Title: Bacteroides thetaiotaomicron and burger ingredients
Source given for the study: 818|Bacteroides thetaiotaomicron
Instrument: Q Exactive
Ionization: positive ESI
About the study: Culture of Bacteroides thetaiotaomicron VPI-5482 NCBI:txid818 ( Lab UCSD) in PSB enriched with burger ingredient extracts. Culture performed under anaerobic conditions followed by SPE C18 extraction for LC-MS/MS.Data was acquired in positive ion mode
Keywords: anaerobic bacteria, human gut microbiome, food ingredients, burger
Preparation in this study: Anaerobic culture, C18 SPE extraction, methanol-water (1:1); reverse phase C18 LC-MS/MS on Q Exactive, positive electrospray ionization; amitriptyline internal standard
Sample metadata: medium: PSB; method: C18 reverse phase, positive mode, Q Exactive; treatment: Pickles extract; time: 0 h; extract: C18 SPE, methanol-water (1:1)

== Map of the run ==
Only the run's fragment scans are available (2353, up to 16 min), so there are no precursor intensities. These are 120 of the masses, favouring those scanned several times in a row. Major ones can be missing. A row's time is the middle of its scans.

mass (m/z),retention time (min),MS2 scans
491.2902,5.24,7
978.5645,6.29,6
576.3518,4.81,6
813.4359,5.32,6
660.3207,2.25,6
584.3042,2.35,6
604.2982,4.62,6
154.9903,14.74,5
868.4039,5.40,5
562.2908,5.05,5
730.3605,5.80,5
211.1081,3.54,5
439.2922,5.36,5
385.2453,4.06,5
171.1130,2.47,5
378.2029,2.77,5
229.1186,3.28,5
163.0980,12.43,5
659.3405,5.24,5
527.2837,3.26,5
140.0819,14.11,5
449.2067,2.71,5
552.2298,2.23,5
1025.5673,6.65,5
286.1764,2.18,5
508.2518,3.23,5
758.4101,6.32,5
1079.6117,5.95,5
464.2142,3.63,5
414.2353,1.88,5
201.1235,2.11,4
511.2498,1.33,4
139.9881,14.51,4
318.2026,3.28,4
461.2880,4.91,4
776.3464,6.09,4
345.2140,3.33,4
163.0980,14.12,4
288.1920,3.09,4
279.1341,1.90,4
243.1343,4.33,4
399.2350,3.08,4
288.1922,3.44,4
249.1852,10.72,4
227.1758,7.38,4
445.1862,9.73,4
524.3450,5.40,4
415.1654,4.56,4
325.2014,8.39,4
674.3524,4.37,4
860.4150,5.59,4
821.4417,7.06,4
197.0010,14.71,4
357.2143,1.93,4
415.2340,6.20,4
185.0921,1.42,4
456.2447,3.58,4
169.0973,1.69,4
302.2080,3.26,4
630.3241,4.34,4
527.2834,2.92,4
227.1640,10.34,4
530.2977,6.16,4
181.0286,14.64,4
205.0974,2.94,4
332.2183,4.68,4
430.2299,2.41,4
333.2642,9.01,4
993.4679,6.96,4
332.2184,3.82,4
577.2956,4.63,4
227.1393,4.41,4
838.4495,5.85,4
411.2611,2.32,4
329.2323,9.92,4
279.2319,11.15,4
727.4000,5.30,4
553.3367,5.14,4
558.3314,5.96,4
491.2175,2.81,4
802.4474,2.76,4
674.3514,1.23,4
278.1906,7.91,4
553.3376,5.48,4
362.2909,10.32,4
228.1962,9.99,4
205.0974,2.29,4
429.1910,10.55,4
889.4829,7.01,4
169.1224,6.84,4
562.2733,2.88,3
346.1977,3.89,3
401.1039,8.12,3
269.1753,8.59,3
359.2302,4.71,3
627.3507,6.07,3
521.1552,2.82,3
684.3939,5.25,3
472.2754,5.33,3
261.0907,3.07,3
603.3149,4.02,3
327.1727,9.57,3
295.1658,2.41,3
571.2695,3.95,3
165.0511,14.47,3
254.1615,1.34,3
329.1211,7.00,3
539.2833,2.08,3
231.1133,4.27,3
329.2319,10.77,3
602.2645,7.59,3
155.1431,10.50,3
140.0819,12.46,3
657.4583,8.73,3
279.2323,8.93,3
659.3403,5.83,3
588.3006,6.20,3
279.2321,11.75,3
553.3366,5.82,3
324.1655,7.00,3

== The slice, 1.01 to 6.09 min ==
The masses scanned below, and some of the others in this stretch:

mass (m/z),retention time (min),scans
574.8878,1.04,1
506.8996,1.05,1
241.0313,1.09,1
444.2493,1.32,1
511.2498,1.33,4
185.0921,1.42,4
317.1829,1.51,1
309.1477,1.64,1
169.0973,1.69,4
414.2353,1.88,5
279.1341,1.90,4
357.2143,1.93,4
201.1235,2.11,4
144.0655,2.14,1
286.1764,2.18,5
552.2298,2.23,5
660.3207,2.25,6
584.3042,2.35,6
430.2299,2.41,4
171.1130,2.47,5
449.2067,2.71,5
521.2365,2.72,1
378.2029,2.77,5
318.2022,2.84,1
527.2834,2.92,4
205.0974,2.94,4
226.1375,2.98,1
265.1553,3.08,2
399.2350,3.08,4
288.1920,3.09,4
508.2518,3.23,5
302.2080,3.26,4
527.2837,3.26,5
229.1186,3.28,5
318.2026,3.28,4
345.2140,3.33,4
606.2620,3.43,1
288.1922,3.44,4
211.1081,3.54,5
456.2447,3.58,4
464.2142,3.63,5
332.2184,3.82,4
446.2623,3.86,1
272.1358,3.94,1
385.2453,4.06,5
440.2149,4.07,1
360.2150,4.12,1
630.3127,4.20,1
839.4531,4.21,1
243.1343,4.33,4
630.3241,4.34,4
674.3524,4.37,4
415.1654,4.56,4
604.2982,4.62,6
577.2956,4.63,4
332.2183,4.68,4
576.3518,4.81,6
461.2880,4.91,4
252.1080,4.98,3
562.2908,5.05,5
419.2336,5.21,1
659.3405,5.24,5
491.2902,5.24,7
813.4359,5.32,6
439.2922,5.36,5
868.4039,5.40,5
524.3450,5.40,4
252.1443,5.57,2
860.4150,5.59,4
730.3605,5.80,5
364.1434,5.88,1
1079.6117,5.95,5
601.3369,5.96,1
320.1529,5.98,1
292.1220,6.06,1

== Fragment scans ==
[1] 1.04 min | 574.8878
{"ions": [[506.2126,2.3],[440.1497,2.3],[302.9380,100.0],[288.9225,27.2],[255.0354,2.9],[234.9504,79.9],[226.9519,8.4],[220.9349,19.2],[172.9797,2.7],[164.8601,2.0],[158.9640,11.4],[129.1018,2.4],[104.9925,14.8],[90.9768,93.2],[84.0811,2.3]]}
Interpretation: Likely inorganic or metal-containing ion. Confidence 0.80.

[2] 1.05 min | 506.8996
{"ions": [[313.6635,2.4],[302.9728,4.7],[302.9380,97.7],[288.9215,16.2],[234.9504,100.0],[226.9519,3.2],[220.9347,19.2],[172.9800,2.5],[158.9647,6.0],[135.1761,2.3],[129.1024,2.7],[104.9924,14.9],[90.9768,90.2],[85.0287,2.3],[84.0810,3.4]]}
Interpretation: Likely inorganic or metal-containing ion. Confidence 0.80.

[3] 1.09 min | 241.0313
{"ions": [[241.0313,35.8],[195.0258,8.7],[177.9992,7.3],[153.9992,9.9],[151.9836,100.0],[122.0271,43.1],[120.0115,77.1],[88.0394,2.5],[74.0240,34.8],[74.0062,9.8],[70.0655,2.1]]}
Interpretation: [M+H]+ of Cystine (C6H12N2O4S2); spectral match. NC(CSSCC(N)C(=O)O)C(=O)O Isomers are not excluded. (Carboxylic acids and derivatives).
Fragment ions: 74.0062: C2H4NS+ | 74.0240: C2H4NO2+ | 88.0394: C3H6NO2+ | 120.0115: C3H6NO2S+ | 122.0271: C3H8NO2S+ | 151.9836: C3H6NO2S2+ loss of C3H7NO2 | 153.9992: C3H8NO2S2+ loss of C3H5NO2 | 177.9992: C5H8NO2S2+ loss of CH5NO2 | 195.0258: C5H11N2O2S2+ loss of CH2O2 | 241.0313: precursor

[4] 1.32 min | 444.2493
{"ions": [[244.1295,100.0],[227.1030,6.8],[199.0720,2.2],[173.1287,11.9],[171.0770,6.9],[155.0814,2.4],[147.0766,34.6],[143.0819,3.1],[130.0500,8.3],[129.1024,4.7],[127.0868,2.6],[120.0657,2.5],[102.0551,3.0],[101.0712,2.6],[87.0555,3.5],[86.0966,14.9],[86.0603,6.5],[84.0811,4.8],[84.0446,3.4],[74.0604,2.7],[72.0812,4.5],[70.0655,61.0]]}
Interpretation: Formula candidates: C24H34N3O5+ 0.71. The first would be C24H33N3O5 as [M+H]+. Assuming C24H34N3O5+: fragments: 244.1295 C10H18N3O4+, 227.1030 C10H15N2O4+, 173.1287 C8H17N2O2+, 171.0770 C7H11N2O3+, 147.0766 C5H11N2O3+, 130.0500 C5H8NO3+, 129.1024 C6H13N2O+, 86.0966 C5H12N+, 86.0603 C4H8NO+, 84.0811 C5H10N+, 72.0812 C4H10N+, 70.0655 C4H8N+.

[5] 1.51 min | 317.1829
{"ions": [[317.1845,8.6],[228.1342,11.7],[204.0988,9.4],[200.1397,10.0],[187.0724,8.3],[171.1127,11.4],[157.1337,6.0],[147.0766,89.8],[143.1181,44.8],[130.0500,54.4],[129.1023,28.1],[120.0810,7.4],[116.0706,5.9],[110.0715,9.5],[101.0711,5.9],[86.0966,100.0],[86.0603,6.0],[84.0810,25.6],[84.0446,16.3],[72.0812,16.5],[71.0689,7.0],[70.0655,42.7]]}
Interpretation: Likely formula C13H24N4O5 ([M+H]+, ion C13H25N4O5+). Confidence 0.96.
Fragment ions: 70.0655: C4H8N+ | 72.0812: C4H10N+ | 84.0446: C4H6NO+ | 84.0810: C5H10N+ | 86.0603: C4H8NO+ | 86.0966: C5H12N+ | 101.0711: C4H9N2O+ | 110.0715: C5H8N3+ | 116.0706: C5H10NO2+ | 120.0810: C8H10N+ | 129.1023: C6H13N2O+ | 130.0500: C5H8NO3+ | 143.1181: C7H15N2O+ | 147.0766: C5H11N2O3+ | 157.1337: C8H17N2O+ | 171.1127: C8H15N2O2+ | 187.0724: C7H11N2O4+ | 200.1397: C9H18N3O2+ | 204.0988: C7H14N3O4+ | 228.1342: C10H18N3O3+ loss of C3H7NO2 | 317.1845: precursor
Ranked candidates for C13H24N4O5 [M+H]+: 0.16 Gly-Leu-Gln, CC(C)CC(NC(=O)CN)C(=O)NC(CCC(N)=O)C(=O)O | 0.12 Gly-Ile-Gln, CCC(C)C(NC(=O)CN)C(=O)NC(CCC(N)=O)C(=O)O | 0.72 other

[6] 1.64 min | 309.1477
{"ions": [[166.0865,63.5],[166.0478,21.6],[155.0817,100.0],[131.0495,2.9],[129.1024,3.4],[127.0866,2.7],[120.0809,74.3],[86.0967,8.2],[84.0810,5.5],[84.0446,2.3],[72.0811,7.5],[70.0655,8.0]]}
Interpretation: Small ions: 120.0809 C8H10N+, 86.0967 C5H12N+, 84.0810 C5H10N+, 72.0811 C4H10N+, 70.0655 C4H8N+. Formula candidates: C14H22N4O2P+ 0.64; C12H25N2O5S+ 0.19. The first would be C14H21N4O2P as [M+H]+.

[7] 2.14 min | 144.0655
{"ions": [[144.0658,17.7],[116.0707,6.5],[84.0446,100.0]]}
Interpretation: Composition C6H10NO3+; not identified further. Confidence 1.00. Class: Carboxylic acids and derivatives.
Fragment ions: 84.0446: C4H6NO+ loss of C2H4O2 | 116.0707: C5H10NO2+ loss of CO | 144.0658: precursor
Ranked candidates: 0.37 Methyl L-pyroglutamate, COC(=O)C1CCC(O)=N1 as [M+H]+ | 0.05 Glutamic acid gamma methyl ester, COC(=O)CCC(N)C(=O)O as [M+H-H2O]+ | 0.04 methyl glutamate, COC(=O)C(N)CCC(=O)O as [M+H-H2O]+ | 0.54 other

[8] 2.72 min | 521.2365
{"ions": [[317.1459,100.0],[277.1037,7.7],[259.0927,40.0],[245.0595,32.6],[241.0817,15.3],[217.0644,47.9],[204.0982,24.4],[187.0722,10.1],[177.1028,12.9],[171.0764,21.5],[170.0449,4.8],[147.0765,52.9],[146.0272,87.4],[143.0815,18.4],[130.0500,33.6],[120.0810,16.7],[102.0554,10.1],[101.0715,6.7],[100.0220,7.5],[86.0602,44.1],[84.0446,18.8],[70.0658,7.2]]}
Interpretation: Likely formula C23H32N6O8 ([M+H]+, ion C23H33N6O8+). Confidence 0.95. Class: Carboxylic acids and derivatives.
Fragment ions: 70.0658: C4H8N+ | 84.0446: C4H6NO+ | 86.0602: C4H8NO+ | 101.0715: C4H9N2O+ | 102.0554: C4H8NO2+ | 120.0810: C8H10N+ | 130.0500: C5H8NO3+ | 143.0815: C6H11N2O2+ | 147.0765: C5H11N2O3+ | 170.0449: C7H8NO4+ | 171.0764: C7H11N2O3+ | 177.1028: C10H13N2O+ | 204.0982: C7H14N3O4+ | 217.0644: C16H9O+ | 241.0817: C10H13N2O5+ | 245.0595: C17H9O2+ | 259.0927: C10H15N2O6+ | 317.1459: C12H21N4O6+
Ranked candidates for C23H32N6O8 [M+H]+: 0.18 NCC(=O)NC(Cc1ccccc1)C(=O)N1CC(O)CC1C(=O)NCC(=O)NC(CCC(N)=O)C(=O)O (in silico) | 0.82 other

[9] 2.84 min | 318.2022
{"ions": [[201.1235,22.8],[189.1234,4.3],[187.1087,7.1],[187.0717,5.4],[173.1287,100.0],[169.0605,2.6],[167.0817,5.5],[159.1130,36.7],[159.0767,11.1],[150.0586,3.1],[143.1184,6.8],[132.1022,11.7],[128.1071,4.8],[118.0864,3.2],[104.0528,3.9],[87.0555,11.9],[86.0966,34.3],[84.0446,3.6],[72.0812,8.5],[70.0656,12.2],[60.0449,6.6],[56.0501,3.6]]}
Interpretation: Likely formula C14H27N3O5 ([M+H]+, ion C14H28N3O5+). Confidence 0.94. Class: Carboxylic acids and derivatives.
Fragment ions: 60.0449: C2H6NO+ | 70.0656: C4H8N+ | 72.0812: C4H10N+ | 86.0966: C5H12N+ | 87.0555: C3H7N2O+ | 128.1071: C7H14NO+ | 132.1022: C6H14NO2+ | 143.1184: C7H15N2O+ | 159.0767: C6H11N2O3+ | 159.1130: C7H15N2O2+ | 167.0817: C8H11N2O2+ | 173.1287: C8H17N2O2+ | 187.0717: C7H11N2O4+ | 187.1087: C8H15N2O3+ | 189.1234: C8H17N2O3+ | 201.1235: C9H17N2O3+
Ranked candidates for C14H27N3O5 [M+H]+: 0.35 Ser-Ile-Val, CCC(C)C(NC(=O)C(N)CO)C(=O)NC(C(=O)O)C(C)C | 0.11 Ser-Leu-Val, CC(C)CC(NC(=O)C(N)CO)C(=O)NC(C(=O)O)C(C)C | 0.54 other

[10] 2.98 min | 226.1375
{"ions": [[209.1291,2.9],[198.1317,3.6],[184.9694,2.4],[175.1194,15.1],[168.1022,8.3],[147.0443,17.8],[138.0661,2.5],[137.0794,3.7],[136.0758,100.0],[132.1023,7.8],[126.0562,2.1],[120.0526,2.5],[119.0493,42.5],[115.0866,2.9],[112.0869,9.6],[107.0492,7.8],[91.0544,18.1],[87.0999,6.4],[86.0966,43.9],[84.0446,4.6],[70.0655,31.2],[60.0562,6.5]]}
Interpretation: Small ions: 112.0869 C5H10N3+, 91.0544 C7H7+, 86.0966 C5H12N+, 70.0655 C4H8N+.

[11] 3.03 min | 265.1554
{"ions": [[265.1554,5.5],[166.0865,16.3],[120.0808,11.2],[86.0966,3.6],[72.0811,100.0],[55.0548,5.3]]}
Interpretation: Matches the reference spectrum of Valylphenylalanine. Formula C14H20N2O3, ion [M+H]+, structure CC(C)C(N)C(=O)NC(Cc1ccccc1)C(=O)O.
Fragment ions: 55.0548: C4H7+ | 72.0811: C4H10N+ valine immonium | 120.0808: C8H10N+ phenylalanine immonium | 166.0865: C9H12NO2+ from *NC(Cc1ccccc1)C(=O)O | 265.1554: precursor

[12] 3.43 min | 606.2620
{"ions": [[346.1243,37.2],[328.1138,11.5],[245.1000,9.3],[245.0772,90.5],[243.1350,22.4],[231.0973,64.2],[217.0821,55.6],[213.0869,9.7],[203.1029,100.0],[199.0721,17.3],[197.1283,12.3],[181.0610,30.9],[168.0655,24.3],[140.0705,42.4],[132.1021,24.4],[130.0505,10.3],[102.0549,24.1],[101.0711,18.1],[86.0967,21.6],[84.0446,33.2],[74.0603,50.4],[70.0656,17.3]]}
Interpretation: Likely formula C24H39N5O13 ([M+H]+, ion C24H40N5O13+). Confidence 0.96. Class: Carboxylic acids and derivatives.
Fragment ions: 70.0656: C4H8N+ | 74.0603: C3H8NO+ | 84.0446: C4H6NO+ | 86.0967: C5H12N+ | 101.0711: C4H9N2O+ | 102.0549: C4H8NO2+ | 130.0505: C5H8NO3+ | 132.1021: C6H14NO2+ | 140.0705: C7H10NO2+ | 168.0655: C8H10NO3+ | 181.0610: C8H9N2O3+ | 197.1283: C10H17N2O2+ | 199.0721: C8H11N2O4+ | 203.1029: C8H15N2O4+ | 213.0869: C9H13N2O4+ | 217.0821: C8H13N2O5+ | 231.0973: C9H15N2O5+ | 243.1350: C11H19N2O4+ | 245.0772: C9H13N2O6+ | 328.1138: C13H18N3O7+ | 346.1243: C13H20N3O8+

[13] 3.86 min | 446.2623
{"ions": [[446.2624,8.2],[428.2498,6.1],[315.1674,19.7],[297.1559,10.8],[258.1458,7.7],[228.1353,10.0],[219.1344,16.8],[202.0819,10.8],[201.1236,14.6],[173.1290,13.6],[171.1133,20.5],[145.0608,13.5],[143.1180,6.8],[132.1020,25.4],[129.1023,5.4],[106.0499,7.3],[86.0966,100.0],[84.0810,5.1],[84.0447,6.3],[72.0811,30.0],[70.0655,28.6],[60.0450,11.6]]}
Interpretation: Likely formula C19H35N5O7 ([M+H]+, ion C19H36N5O7+). Confidence 0.99. Class: Polypeptides.
Fragment ions: 60.0450: C2H6NO+ | 70.0655: C4H8N+ | 72.0811: C4H10N+ | 84.0447: C4H6NO+ | 84.0810: C5H10N+ | 86.0966: C5H12N+ | 106.0499: C3H8NO3+ | 129.1023: C6H13N2O+ | 132.1020: C6H14NO2+ | 143.1180: C7H15N2O+ | 145.0608: C5H9N2O3+ | 171.1133: C8H15N2O2+ | 173.1290: C8H17N2O2+ | 201.1236: C9H17N2O3+ | 202.0819: C7H12N3O4+ | 219.1344: C9H19N2O4+ | 228.1353: C10H18N3O3+ | 258.1458: C11H20N3O4+ | 297.1559: C13H21N4O4+ | 315.1674: C13H23N4O5+ | 428.2498: C19H34N5O6+ loss of H2O | 446.2624: precursor

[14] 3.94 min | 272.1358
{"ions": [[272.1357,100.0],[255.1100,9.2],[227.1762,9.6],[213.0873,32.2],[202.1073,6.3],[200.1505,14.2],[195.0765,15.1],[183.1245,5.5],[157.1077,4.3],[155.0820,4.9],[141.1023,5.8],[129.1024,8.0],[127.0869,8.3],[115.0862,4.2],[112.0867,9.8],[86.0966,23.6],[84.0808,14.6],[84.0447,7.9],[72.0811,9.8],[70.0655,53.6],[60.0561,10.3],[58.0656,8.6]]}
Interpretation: Ion formula probably C10H18N5O4+. Confidence 0.68. Class: Carboxylic acids and derivatives.
Fragment ions: 58.0656: C3H8N+ | 70.0655: C4H8N+ | 72.0811: C4H10N+ | 84.0447: C4H6NO+ | 84.0808: C5H10N+ | 86.0966: C5H12N+ | 112.0867: C5H10N3+ | 115.0862: C5H11N2O+ | 127.0869: C6H11N2O+ | 129.1024: C6H13N2O+ | 141.1023: C7H13N2O+ | 155.0820: C7H11N2O2+ | 157.1077: C6H13N4O+ | 183.1245: C8H15N4O+ loss of C2H3NO3 | 195.0765: C9H11N2O3+ loss of CH7N3O | 200.1505: C8H18N5O+ loss of C2O3 | 213.0873: C9H13N2O4+ loss of CH5N3 | 255.1100: C10H15N4O4+ loss of NH3 | 272.1357: precursor

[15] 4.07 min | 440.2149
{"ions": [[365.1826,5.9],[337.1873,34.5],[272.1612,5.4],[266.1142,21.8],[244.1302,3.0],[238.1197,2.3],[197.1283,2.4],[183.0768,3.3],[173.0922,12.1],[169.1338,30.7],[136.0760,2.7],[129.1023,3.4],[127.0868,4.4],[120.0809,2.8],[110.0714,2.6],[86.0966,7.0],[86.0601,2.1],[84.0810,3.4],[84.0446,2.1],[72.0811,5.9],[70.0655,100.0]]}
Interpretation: Likely formula C19H29N5O7 ([M+H]+, ion C19H30N5O7+). Confidence 0.96. Class: Polypeptides.
Fragment ions: 70.0655: C4H8N+ | 72.0811: C4H10N+ | 86.0966: C5H12N+ | 127.0868: C6H11N2O+ | 169.1338: C9H17N2O+ | 173.0922: C7H13N2O3+ | 266.1142: C12H16N3O4+ | 272.1612: C12H22N3O4+ | 337.1873: C16H25N4O4+ | 365.1826: C17H25N4O5+ loss of C2H5NO2
Ranked candidates for C19H29N5O7 [M+H]+: 0.22 CC(C)C(NC(=O)C1CCCN1C(=O)CNC(=O)C1CCC(=O)N1)C(=O)NCC(=O)O (in silico) | 0.78 other

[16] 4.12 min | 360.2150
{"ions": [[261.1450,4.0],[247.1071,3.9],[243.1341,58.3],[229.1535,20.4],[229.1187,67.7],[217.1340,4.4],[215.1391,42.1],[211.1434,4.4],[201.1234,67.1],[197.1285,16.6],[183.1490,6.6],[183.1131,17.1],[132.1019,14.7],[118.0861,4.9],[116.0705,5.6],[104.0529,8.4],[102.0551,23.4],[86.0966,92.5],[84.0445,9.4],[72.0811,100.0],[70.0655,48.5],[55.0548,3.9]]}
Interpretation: Likely formula C16H29N3O6 ([M+H]+, ion C16H30N3O6+). Confidence 1.00.
Fragment ions: 70.0655: C4H8N+ | 72.0811: C4H10N+ | 84.0445: C4H6NO+ | 86.0966: C5H12N+ | 102.0551: C4H8NO2+ | 116.0705: C5H10NO2+ | 118.0861: C5H12NO2+ | 132.1019: C6H14NO2+ | 183.1131: C9H15N2O2+ | 183.1490: C10H19N2O+ | 197.1285: C10H17N2O2+ | 201.1234: C9H17N2O3+ | 211.1434: C11H19N2O2+ | 215.1391: C10H19N2O3+ | 217.1340: C13H17N2O+ | 229.1187: C10H17N2O4+ | 243.1341: C11H19N2O4+ | 261.1450: C11H21N2O5+ loss of C5H9NO
Ranked candidates for C16H29N3O6 [M+H]+: 0.06 Val-Glu-Leu, CC(C)CC(NC(=O)C(CCC(=O)O)NC(=O)C(N)C(C)C)C(=O)O | 0.04 Glu-Val-Leu, CC(C)CC(NC(=O)C(NC(=O)C(N)CCC(=O)O)C(C)C)C(=O)O | 0.90 other

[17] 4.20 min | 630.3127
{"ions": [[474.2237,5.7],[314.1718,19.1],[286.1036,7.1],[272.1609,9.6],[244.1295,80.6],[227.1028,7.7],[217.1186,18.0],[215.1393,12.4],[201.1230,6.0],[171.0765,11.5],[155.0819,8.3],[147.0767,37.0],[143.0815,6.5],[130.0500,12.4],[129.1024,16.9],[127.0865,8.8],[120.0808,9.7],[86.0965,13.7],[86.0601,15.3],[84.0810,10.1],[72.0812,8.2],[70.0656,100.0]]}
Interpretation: Ion formula probably C26H44N7O11+. The call may need more than this one scan. Confidence 0.55.
Fragment ions: 70.0656: C4H8N+ | 72.0812: C4H10N+ | 84.0810: C5H10N+ | 86.0601: C4H8NO+ | 86.0965: C5H12N+ | 120.0808: C8H10N+ | 127.0865: C6H11N2O+ | 129.1024: C6H13N2O+ | 130.0500: C5H8NO3+ | 143.0815: C6H11N2O2+ | 147.0767: C5H11N2O3+ | 155.0819: C7H11N2O2+ | 171.0765: C7H11N2O3+ | 201.1230: C9H17N2O3+ | 215.1393: C10H19N2O3+ | 217.1186: C9H17N2O4+ | 227.1028: C10H15N2O4+ | 244.1295: C10H18N3O4+ | 272.1609: C12H22N3O4+ | 286.1036: C11H16N3O6+ | 474.2237: C24H32N3O7+

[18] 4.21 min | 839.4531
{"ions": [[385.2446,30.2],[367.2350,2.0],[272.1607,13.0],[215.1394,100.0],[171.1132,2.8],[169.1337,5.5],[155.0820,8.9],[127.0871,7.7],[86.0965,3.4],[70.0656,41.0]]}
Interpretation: Small ions: 169.1337 C9H17N2O+, 155.0820 C7H11N2O2+, 127.0871 C6H11N2O+, 70.0656 C4H8N+.

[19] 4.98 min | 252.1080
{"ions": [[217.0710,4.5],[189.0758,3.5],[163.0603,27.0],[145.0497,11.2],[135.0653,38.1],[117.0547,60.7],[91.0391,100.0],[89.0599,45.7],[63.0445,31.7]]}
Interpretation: Composition C9H18NO7+; not identified further. Confidence 1.00.
Fragment ions: 63.0445: C2H7O2+ | 89.0599: C4H9O2+ | 91.0391: C3H7O3+ | 117.0547: C5H9O3+ | 135.0653: C5H11O4+ | 145.0497: C6H9O4+ | 163.0603: C6H11O5+ loss of C3H7NO2 | 217.0710: C9H13O6+ loss of H2O + NH3

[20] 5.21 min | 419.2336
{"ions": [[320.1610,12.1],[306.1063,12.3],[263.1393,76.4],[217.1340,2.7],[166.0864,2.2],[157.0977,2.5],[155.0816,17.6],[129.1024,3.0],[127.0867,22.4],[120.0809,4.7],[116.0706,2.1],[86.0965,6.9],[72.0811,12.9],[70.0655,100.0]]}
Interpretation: C26H31N2O3+ fits the precursor's mass; [M+H]+ of C26H30N2O3. Structure not assigned.
Fragment ions: 70.0655: C4H8N+ | 72.0811: C4H10N+ | 86.0965: C5H12N+ | 120.0809: C8H10N+ | 127.0867: C6H11N2O+ | 155.0816: C7H11N2O2+ | 263.1393: C14H19N2O3+

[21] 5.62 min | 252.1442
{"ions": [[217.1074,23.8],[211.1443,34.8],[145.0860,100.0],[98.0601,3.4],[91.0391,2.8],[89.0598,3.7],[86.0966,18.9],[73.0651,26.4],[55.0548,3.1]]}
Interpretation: Likely formula C10H18O6 ([M+NH4]+, ion C10H22NO6+). Confidence 0.99.
Fragment ions: 73.0651: C4H9O+ | 145.0860: C7H13O3+ | 217.1074: C10H17O5+ loss of H2O + NH3
Ranked candidates for C10H18O6 [M+NH4]+: 0.07 4-(2-hydroxypropanoyloxy)butyl 2-hydroxypropanoate, CC(O)C(=O)OCCCCOC(=O)C(C)O | 0.04 3-(2-hydroxypropanoyloxy)butan-2-yl 2-hydroxypropanoate, CC(O)C(=O)OC(C)C(C)OC(=O)C(C)O | 0.03 2-(2-hydroxypropanoyloxy)butyl 2-hydroxypropanoate, CCC(COC(=O)C(C)O)OC(=O)C(C)O | 0.86 other

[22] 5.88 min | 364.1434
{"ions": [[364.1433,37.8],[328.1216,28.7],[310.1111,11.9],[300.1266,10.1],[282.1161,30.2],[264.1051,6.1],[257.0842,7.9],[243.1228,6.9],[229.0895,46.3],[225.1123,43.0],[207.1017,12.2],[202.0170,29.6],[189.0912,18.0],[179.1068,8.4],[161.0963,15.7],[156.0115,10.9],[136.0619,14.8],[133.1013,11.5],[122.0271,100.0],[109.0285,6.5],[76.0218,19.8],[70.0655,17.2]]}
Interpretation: Likely formula C15H25NO7S ([M+H]+, ion C15H26NO7S+). Confidence 0.96. Class: Carboxylic acids and derivatives.
Fragment ions: 70.0655: C4H8N+ | 76.0218: C2H6NS+ | 109.0285: C6H5O2+ | 122.0271: C3H8NO2S+ | 133.1013: C10H13+ | 156.0115: C6H6NO2S+ | 161.0963: C11H13O+ | 179.1068: C11H15O2+ | 189.0912: C12H13O2+ | 202.0170: C7H8NO4S+ | 207.1017: C12H15O3+ | 225.1123: C12H17O4+ | 229.0895: C11H17O3S+ | 243.1228: C12H19O5+ | 257.0842: C12H17O4S+ | 264.1051: C14H18NO2S+ | 282.1161: C14H20NO3S+ | 300.1266: C14H22NO4S+ loss of CH2O2 + H2O | 310.1111: C15H20NO4S+ loss of 3 H2O | 328.1216: C15H22NO5S+ loss of 2 H2O | 364.1433: precursor

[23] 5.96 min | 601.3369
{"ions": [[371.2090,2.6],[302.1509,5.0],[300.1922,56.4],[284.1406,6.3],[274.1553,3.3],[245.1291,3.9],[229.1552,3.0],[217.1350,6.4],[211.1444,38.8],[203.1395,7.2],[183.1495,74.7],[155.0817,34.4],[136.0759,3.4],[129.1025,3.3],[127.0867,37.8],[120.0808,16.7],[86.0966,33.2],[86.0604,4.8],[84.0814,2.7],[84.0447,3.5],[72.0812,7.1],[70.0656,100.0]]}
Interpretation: Composition C30H45N6O7+; not identified further. Confidence 0.99.
Fragment ions: 70.0656: C4H8N+ | 72.0812: C4H10N+ | 86.0604: C4H8NO+ | 86.0966: C5H12N+ | 120.0808: C8H10N+ | 127.0867: C6H11N2O+ | 155.0817: C7H11N2O2+ | 183.1495: C10H19N2O+ | 203.1395: C9H19N2O3+ | 211.1444: C11H19N2O2+ | 284.1406: C16H18N3O2+ | 300.1922: C14H26N3O4+ | 302.1509: C16H20N3O3+

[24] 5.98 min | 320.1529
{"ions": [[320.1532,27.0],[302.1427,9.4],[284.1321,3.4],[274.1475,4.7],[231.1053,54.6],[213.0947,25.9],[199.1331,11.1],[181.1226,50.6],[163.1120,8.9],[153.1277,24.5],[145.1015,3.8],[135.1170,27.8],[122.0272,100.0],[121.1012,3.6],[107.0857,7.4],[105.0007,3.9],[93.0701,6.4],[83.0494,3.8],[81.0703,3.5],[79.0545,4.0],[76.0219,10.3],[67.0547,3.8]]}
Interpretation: Likely formula C14H25NO5S ([M+H]+, ion C14H26NO5S+). Confidence 0.99.
Fragment ions: 76.0219: C2H6NS+ | 93.0701: C7H9+ | 107.0857: C8H11+ | 122.0272: C3H8NO2S+ | 135.1170: C10H15+ | 153.1277: C10H17O+ | 163.1120: C11H15O+ | 181.1226: C11H17O2+ | 199.1331: C11H19O3+ | 213.0947: C11H17O2S+ | 231.1053: C11H19O3S+ loss of C3H7NO2 | 274.1475: C13H24NO3S+ loss of CH2O2 | 302.1427: C14H24NO4S+ loss of H2O | 320.1532: precursor
Ranked candidates for C14H25NO5S [M+H]+: 0.08 NC(CSC(CC=O)CCCCCCCC(=O)O)C(=O)O (in silico) | 0.05 NC(CSCCC(=O)CCCCCCCC(=O)O)C(=O)O (in silico) | 0.87 other

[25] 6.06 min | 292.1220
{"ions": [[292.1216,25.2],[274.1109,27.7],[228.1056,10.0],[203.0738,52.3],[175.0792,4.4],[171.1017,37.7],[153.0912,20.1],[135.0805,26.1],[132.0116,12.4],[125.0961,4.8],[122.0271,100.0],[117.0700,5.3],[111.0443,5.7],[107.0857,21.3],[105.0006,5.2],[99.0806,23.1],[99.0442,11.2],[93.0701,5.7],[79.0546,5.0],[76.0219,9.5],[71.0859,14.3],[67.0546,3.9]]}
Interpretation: Likely formula C12H21NO5S ([M+H]+, ion C12H22NO5S+). Confidence 0.99. Class: Carboxylic acids and derivatives.
Fragment ions: 71.0859: C5H11+ | 76.0219: C2H6NS+ | 79.0546: C6H7+ | 93.0701: C7H9+ | 99.0442: C5H7O2+ | 99.0806: C6H11O+ | 105.0006: C3H5O2S+ | 107.0857: C8H11+ | 111.0443: C6H7O2+ | 117.0700: C9H9+ | 122.0271: C3H8NO2S+ | 125.0961: C8H13O+ | 132.0116: C4H6NO2S+ | 135.0805: C9H11O+ | 153.0912: C9H13O2+ | 171.1017: C9H15O3+ | 175.0792: C8H15O2S+ | 203.0738: C9H15O3S+ loss of C3H7NO2 | 228.1056: C11H18NO2S+ loss of CH2O2 + H2O | 274.1109: C12H20NO4S+ loss of H2O | 292.1216: precursor

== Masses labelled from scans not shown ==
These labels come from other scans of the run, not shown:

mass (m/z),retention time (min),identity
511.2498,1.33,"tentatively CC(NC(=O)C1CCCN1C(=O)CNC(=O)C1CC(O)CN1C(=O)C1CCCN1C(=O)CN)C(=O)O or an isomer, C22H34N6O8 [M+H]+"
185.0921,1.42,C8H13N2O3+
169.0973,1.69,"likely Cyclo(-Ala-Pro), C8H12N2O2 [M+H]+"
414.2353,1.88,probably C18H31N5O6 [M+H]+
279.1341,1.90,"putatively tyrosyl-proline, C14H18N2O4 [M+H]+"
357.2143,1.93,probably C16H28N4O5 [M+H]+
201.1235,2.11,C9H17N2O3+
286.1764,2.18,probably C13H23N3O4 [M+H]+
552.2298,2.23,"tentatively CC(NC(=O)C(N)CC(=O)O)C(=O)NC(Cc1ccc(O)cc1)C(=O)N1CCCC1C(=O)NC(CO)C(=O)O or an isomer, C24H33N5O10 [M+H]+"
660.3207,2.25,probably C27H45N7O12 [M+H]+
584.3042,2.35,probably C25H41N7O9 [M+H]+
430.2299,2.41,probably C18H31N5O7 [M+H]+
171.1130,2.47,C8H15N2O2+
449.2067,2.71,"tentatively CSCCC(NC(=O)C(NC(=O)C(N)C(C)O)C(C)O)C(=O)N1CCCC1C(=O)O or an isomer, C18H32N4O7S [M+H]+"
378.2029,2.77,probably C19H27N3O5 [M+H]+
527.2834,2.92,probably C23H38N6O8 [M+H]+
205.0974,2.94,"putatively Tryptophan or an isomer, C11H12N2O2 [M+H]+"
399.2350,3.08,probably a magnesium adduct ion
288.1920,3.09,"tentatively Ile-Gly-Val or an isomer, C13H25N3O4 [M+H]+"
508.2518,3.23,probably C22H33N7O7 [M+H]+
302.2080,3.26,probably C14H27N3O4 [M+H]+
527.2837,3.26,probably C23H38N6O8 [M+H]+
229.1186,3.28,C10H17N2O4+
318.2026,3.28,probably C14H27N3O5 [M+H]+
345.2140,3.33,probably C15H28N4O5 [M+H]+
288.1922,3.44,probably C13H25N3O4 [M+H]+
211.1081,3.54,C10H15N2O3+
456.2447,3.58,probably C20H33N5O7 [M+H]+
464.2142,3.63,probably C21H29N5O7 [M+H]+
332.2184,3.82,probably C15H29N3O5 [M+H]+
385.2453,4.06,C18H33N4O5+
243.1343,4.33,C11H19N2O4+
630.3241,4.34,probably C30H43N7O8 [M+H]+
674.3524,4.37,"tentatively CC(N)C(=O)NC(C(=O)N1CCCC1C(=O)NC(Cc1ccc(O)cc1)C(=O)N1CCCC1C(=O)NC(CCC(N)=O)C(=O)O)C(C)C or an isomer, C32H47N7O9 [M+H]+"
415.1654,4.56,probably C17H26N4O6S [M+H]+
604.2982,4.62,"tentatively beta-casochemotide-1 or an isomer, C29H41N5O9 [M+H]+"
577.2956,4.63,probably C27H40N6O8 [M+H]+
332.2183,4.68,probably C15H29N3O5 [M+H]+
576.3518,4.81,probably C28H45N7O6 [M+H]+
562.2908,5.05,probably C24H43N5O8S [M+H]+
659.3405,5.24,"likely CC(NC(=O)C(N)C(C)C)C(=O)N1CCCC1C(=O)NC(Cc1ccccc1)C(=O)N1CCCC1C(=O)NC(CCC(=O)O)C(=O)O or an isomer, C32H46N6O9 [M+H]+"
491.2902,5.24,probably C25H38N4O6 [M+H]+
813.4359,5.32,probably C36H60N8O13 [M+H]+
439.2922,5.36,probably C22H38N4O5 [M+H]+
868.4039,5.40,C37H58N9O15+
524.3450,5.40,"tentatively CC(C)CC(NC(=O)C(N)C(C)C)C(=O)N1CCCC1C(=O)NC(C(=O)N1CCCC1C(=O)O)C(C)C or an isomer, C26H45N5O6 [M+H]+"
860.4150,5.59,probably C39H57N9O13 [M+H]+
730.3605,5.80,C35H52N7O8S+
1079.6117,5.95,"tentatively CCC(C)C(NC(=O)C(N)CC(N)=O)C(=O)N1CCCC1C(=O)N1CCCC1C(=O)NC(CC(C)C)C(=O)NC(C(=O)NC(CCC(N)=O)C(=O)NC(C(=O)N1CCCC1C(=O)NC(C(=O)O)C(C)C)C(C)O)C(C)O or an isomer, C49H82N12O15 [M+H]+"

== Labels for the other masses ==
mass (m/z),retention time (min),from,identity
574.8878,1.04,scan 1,probably an inorganic or metal-containing ion
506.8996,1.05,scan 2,probably an inorganic or metal-containing ion
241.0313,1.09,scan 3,"putatively Cystine, C6H12N2O4S2 [M+H]+"
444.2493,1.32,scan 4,unknown
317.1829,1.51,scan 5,probably C13H24N4O5 [M+H]+
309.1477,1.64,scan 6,unknown
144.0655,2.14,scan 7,C6H10NO3+
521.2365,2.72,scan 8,probably C23H32N6O8 [M+H]+
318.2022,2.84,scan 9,probably C14H27N3O5 [M+H]+
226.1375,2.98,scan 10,unknown
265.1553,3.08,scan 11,"putatively Valylphenylalanine, C14H20N2O3 [M+H]+"
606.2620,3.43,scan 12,probably C24H39N5O13 [M+H]+
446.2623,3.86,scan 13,probably C19H35N5O7 [M+H]+
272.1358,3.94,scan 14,tentatively C10H18N5O4+
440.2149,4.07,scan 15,probably C19H29N5O7 [M+H]+
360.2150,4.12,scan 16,probably C16H29N3O6 [M+H]+
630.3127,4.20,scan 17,tentatively C26H44N7O11+
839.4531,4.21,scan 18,unknown
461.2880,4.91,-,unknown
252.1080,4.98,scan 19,C9H18NO7+
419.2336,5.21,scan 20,probably C26H30N2O3 [M+H]+
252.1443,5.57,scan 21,probably C10H18O6 [M+NH4]+
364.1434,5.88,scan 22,probably C15H25NO7S [M+H]+
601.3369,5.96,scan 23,C30H45N6O7+
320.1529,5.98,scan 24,probably C14H25NO5S [M+H]+
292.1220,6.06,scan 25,probably C12H21NO5S [M+H]+